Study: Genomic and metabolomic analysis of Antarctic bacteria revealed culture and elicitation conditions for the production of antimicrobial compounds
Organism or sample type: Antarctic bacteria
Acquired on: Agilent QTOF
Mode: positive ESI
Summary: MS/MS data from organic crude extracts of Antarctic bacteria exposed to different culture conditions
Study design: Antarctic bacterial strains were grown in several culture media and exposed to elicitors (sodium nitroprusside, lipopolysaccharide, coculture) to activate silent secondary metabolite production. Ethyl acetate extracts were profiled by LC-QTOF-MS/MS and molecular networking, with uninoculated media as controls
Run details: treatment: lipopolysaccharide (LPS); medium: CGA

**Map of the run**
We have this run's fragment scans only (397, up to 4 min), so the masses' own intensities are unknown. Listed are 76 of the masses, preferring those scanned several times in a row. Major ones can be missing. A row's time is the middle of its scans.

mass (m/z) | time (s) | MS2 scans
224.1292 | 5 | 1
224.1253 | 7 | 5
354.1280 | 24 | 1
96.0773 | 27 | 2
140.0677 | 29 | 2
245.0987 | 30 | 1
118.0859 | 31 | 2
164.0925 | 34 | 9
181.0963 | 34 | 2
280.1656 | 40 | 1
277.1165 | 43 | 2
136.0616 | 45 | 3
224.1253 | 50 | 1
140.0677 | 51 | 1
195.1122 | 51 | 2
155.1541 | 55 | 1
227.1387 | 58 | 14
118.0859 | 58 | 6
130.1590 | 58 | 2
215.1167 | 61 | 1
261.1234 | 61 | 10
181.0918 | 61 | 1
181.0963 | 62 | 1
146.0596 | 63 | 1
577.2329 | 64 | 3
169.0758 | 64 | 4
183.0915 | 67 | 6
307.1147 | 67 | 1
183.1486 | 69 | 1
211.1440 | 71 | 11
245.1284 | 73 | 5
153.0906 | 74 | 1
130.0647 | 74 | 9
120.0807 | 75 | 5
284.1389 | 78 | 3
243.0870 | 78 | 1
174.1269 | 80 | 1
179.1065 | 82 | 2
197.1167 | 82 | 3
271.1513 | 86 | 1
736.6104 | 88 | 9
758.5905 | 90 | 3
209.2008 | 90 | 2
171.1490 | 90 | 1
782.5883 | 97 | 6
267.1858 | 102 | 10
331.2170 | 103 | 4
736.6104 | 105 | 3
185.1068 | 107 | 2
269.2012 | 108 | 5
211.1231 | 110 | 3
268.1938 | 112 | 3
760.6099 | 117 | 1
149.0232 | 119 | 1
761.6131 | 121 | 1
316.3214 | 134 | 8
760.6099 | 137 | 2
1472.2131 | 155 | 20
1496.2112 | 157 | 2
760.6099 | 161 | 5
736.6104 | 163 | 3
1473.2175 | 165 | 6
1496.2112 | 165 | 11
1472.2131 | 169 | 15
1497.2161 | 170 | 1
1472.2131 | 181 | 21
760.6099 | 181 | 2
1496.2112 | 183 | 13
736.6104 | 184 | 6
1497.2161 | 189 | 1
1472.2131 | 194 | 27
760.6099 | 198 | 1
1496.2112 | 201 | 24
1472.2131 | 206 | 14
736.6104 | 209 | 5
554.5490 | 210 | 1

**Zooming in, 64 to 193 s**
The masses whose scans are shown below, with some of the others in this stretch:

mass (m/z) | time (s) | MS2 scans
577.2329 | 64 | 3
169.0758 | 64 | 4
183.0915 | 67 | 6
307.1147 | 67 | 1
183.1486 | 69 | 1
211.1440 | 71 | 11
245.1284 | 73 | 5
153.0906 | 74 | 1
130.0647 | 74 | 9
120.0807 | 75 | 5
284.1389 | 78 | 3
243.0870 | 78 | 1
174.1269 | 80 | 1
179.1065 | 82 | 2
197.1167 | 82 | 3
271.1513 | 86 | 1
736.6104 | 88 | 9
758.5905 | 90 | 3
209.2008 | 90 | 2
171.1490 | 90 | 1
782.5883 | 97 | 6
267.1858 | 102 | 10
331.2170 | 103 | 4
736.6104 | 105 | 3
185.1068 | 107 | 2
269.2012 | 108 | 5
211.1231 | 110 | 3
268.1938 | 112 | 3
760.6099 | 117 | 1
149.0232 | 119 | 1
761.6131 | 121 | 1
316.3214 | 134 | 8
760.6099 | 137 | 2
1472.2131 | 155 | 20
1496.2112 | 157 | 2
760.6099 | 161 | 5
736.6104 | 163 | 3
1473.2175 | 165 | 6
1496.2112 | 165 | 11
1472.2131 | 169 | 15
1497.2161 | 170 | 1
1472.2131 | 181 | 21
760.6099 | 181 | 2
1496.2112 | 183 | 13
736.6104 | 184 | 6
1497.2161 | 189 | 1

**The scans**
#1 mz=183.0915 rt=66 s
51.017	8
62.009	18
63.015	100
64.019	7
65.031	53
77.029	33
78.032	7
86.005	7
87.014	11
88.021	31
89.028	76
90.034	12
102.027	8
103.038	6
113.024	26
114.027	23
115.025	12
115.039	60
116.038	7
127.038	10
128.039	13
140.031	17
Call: Ion formula probably C12H11N2+. This scan alone may not settle the call. Much of the strong signal is not assigned to this ion.

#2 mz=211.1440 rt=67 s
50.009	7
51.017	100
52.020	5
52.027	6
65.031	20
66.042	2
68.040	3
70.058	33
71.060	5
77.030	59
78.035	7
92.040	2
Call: Ion formula probably C11H19N2O2+. This scan alone may not settle the call. Much of the strong signal is not assigned to this ion.

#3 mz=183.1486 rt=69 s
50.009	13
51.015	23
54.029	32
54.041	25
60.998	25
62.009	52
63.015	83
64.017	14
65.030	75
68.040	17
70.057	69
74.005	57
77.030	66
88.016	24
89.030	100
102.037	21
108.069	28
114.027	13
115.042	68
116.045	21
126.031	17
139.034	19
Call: Ion formula probably C10H19N2O+. This scan alone may not settle the call. Much of the strong signal is not assigned to this ion.

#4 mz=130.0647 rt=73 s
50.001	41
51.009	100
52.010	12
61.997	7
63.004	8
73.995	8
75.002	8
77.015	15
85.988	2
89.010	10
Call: [M+H]+ of C9H7N, probably Quinoline, c1ccc2ncccc2c1.
Peak assignments:
  50.001 C3N+ loss of C6H8
Chance of each structure for C9H7N [M+H]+:
  Quinoline, c1ccc2ncccc2c1: 74%
  Isoquinoline, c1ccc2cnccc2c1: 6%
  something else: 20%

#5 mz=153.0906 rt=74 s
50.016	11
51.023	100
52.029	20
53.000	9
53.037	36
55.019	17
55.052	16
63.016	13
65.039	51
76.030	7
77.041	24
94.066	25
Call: Ion C9H13O2+, likely [M+H]+ of C9H12O2; structure open.
Peak assignments:
  65.039 C5H5+ loss of C4H8O2
  53.037 C4H5+ loss of C5H8O2
  51.023 C4H3+ loss of C5H10O2

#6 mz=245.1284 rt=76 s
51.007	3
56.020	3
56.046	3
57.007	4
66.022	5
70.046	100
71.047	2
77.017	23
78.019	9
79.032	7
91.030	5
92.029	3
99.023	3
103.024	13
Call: Ion formula probably C14H17N2O2+. This scan alone may not settle the call. Much of the strong signal is not assigned to this ion.

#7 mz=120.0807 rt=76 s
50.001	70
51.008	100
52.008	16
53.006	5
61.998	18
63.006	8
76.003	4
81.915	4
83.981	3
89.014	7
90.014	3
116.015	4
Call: Composition C8H10N+; not identified further. This scan alone may not settle the call. Much of the strong signal is not assigned to this ion.

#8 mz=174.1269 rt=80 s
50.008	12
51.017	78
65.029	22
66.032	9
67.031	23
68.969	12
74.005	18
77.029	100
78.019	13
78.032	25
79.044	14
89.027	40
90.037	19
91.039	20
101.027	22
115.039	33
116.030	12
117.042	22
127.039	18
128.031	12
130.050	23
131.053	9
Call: Ion formula probably C12H16N+. Much of the strong signal is not assigned to this ion.

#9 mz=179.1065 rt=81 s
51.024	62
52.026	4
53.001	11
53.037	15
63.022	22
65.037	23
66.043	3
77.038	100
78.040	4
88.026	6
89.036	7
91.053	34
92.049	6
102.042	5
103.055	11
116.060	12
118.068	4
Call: Composition C11H15O2+; not identified further.
Peak assignments:
  103.055 C8H7+ loss of C3H8O2
  91.053 C7H7+ loss of C4H8O2
  77.038 C6H5+ loss of C5H10O2
  65.037 C5H5+ loss of C6H10O2
  63.022 C5H3+ loss of C6H12O2
  53.001 C3HO+ loss of C8H14O
  51.024 C4H3+ loss of C7H12O2

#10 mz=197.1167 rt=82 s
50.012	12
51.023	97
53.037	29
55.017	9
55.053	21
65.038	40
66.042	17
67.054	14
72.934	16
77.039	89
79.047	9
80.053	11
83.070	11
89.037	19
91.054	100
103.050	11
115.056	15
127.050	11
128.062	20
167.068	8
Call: Ion C11H17O3+, likely [M+H]+ of C11H16O3; structure open.
Peak assignments:
  167.068 C9H11O3+ loss of C2H6
  91.054 C7H7+ loss of C4H10O3
  89.037 C7H5+
  77.039 C6H5+ loss of C5H12O3
  67.054 C5H7+ loss of C6H10O3
  65.038 C5H5+ loss of C6H12O3
  55.053 C4H7+ loss of C7H10O3
  55.017 C3H3O+ loss of C8H14O2
  53.037 C4H5+ loss of C7H12O3
  51.023 C4H3+ loss of C7H14O3

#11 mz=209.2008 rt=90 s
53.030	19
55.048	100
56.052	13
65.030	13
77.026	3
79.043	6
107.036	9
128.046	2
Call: Ion formula probably C13H25N2+. This scan alone may not settle the call. Much of the strong signal is not assigned to this ion.

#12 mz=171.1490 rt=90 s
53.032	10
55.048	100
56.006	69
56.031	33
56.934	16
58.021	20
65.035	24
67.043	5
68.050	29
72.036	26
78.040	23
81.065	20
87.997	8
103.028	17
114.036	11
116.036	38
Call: Composition C9H19N2O+; not identified further. This scan alone may not settle the call. Much of the strong signal is not assigned to this ion.

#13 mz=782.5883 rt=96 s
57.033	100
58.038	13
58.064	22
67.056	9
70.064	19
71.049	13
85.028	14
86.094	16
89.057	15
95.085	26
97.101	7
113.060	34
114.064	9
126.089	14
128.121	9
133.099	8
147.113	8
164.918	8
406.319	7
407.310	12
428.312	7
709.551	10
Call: Ion formula probably C41H85NO10P+.
Peak assignments:
  133.099 C10H13+
  113.060 C6H9O2+
  97.101 C7H13+
  95.085 C7H11+
  85.028 C4H5O2+
  71.049 C4H7O+
  57.033 C3H5O+

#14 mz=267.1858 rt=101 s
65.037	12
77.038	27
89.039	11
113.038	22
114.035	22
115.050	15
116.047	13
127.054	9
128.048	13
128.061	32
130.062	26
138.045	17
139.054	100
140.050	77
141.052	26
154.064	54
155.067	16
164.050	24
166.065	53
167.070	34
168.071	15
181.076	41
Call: Likely calcium adduct ion: CaC14H29NO+.

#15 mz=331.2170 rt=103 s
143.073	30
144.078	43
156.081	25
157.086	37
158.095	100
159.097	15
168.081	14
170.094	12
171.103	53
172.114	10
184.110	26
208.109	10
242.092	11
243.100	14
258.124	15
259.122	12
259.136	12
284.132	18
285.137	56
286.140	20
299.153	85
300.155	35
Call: Tentatively CN1C(=CC2=[N+](C)c3ccccc3C2(C)C)C(C)(C)c2ccccc21 (C23H27N2, [M]+). Much of the strong signal is not assigned to this ion.

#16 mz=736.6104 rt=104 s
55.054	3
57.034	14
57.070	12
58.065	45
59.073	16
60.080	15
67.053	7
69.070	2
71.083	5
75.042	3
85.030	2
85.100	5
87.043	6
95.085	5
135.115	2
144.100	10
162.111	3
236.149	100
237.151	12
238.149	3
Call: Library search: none. Ranked ion formulas (unconfirmed): C44H82NO7+ 0.21. By mass alone: 87.043 C4H7O2+, 85.100 C6H13+, 60.080 C3H10N+, 58.065 C3H8N+, 57.070 C4H9+, 57.034 C3H5O+.

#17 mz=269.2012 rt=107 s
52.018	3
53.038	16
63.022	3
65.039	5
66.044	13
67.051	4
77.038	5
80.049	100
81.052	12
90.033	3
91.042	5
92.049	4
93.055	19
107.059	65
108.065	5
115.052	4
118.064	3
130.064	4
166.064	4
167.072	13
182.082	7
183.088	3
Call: [M+H]+ of C18H24N2, probably 6PPD, CC(C)CC(C)Nc1ccc(Nc2ccccc2)cc1. Likely class: Organonitrogen compounds.
Peak assignments:
  130.064 C9H8N+ loss of C9H17N
  107.059 C6H7N2+ loss of C12H18
  92.049 C6H6N+ loss of C12H19N
  80.049 C5H6N+ loss of C13H19N
  77.038 C6H5+ phenyl
  65.039 C5H5+
  53.038 C4H5+
Chance of each structure for C18H24N2 [M+H]+:
  6PPD, CC(C)CC(C)Nc1ccc(Nc2ccccc2)cc1: 89%
  4-N-hexan-2-yl-1-N-phenylbenzene-1,4-diamine, CCCCC(C)Nc1ccc(Nc2ccccc2)cc1: 4%
  something else: 7%

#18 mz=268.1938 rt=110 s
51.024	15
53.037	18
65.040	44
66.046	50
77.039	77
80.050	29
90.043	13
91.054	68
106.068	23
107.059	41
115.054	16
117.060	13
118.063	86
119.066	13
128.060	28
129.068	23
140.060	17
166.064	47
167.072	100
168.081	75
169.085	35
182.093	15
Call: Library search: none. No confident formula. By mass alone: 51.024 C4H3+.

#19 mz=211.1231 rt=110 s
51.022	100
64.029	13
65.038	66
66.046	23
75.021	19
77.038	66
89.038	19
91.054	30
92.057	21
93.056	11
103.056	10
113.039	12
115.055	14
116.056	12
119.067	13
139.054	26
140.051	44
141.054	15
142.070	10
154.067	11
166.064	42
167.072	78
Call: Ion C14H15N2+, likely [M+H]+ of C14H14N2; structure open.
Peak assignments:
  166.064 C12H8N+ loss of C2H7N
  139.054 C11H7+ loss of C3H8N2
  115.055 C9H7+ loss of C5H8N2
  113.039 C9H5+ loss of C5H10N2
  91.054 C7H7+ loss of C7H8N2
  89.038 C7H5+ loss of C7H10N2
  77.038 C6H5+ loss of C8H10N2
  65.038 C5H5+ loss of C9H10N2
  51.022 C4H3+ loss of C10H12N2
Chance of each structure for C14H14N2 [M+H]+:
  N,N-diphenylaziridin-1-amine, c1ccc(N(c2ccccc2)N2CC2)cc1: 7%
  2-ethenyl-1,1-diphenylhydrazine, C=CNN(c1ccccc1)c1ccccc1: 5%
  something else: 88%

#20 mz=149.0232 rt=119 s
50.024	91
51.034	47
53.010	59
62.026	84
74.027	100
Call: Ion formula probably C8H5O3+. Much of the strong signal is not assigned to this ion.

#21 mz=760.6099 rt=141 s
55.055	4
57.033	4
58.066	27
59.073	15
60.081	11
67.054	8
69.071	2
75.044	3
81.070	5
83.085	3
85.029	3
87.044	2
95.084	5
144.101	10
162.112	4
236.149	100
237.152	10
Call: Level 3: DGTS 36:4 | C46H81NO7 | [M+H]+.
Peak assignments:
  236.149 C10H22NO5+
  144.101 C7H14NO2+
  95.084 C7H11+
  81.070 C6H9+
  67.054 C5H7+
  58.066 C3H8N+
  55.055 C4H7+

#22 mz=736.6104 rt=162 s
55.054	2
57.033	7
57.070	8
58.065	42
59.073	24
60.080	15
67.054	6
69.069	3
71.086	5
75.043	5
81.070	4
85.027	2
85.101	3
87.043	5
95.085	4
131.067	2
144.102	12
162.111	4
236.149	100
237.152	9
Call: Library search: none. Ranked ion formulas (unconfirmed): C44H82NO7+ 0.30. By mass alone: 87.043 C4H7O2+, 71.086 C5H11+, 60.080 C3H10N+, 58.065 C3H8N+, 57.070 C4H9+, 57.033 C3H5O+.

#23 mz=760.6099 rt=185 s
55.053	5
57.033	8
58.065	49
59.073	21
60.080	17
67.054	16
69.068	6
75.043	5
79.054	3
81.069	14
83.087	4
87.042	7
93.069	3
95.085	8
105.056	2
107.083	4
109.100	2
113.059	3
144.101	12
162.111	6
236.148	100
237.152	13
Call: Level 3: DGTS 36:4 | C46H81NO7 | [M+H]+.
Peak assignments:
  236.148 C10H22NO5+
  162.111 C7H16NO3+
  144.101 C7H14NO2+
  95.085 C7H11+
  87.042 C4H7O2+
  81.069 C6H9+
  75.043 C3H7O2+
  69.068 C5H9+
  67.054 C5H7+
  58.065 C3H8N+
  57.033 C3H5O+
  55.053 C4H7+

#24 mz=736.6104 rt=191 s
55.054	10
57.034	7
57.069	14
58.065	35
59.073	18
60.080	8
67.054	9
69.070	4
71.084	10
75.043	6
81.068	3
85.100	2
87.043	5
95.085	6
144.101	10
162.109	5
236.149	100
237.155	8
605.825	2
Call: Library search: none. Ranked ion formulas (unconfirmed): C44H82NO7+ 0.30. By mass alone: 75.043 C3H7O2+, 71.084 C5H11+, 67.054 C5H7+, 60.080 C3H10N+, 58.065 C3H8N+, 57.069 C4H9+, 57.034 C3H5O+, 55.054 C4H7+.

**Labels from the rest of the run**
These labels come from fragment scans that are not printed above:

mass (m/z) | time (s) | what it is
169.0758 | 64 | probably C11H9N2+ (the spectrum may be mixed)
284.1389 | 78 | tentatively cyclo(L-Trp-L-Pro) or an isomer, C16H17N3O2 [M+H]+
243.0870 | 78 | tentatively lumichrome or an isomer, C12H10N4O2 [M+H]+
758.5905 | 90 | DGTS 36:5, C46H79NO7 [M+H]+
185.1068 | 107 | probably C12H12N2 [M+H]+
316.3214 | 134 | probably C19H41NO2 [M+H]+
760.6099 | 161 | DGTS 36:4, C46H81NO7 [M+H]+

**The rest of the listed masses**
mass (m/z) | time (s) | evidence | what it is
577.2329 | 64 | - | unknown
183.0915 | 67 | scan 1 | tentatively C12H11N2+ (the spectrum may be mixed)
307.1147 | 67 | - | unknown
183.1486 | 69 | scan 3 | tentatively C10H19N2O+ (the spectrum may be mixed)
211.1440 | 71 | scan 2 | tentatively C11H19N2O2+ (the spectrum may be mixed)
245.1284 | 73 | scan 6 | tentatively C14H17N2O2+ (the spectrum may be mixed)
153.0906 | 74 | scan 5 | probably C9H12O2 [M+H]+
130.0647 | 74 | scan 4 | likely Quinoline, C9H7N [M+H]+
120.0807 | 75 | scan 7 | probably C8H10N+ (the spectrum may be mixed)
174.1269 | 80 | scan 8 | tentatively C12H16N+ (the spectrum may be mixed)
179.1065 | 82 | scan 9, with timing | probably [M+H-H2O]+ of the molecule that gives 197.1167 (C11H16O3)
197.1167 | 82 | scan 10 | probably C11H16O3 [M+H]+
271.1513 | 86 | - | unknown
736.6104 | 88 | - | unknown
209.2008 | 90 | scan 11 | tentatively C13H25N2+ (the spectrum may be mixed)
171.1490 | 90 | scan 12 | probably C9H19N2O+ (the spectrum may be mixed)
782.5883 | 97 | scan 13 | tentatively C41H85NO10P+
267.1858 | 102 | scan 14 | probably a calcium adduct ion
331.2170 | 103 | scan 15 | tentatively CN1C(=CC2=[N+](C)c3ccccc3C2(C)C)C(C)(C)c2ccccc21, C23H27N2 [M]+ (the spectrum may be mixed), usually a lab contaminant
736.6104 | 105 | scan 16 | unknown
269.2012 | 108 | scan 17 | likely 6PPD, C18H24N2 [M+H]+, usually a lab contaminant
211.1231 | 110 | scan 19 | probably C14H14N2 [M+H]+
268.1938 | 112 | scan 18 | unknown
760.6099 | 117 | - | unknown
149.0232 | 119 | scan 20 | tentatively C8H5O3+ (the spectrum may be mixed)
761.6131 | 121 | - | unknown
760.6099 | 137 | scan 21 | DGTS 36:4, C46H81NO7 [M+H]+
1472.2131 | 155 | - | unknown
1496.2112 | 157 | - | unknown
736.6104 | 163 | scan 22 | unknown
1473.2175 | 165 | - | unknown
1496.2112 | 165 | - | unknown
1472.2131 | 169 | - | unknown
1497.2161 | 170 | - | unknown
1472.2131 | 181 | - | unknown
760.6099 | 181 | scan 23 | DGTS 36:4, C46H81NO7 [M+H]+
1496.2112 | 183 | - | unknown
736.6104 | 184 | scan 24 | unknown
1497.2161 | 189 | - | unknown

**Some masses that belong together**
- At 82 s, 2 masses probably come from one molecule, C11H16O3: 197.1167 [M+H]+ and 179.1065 [M+H-H2O]+.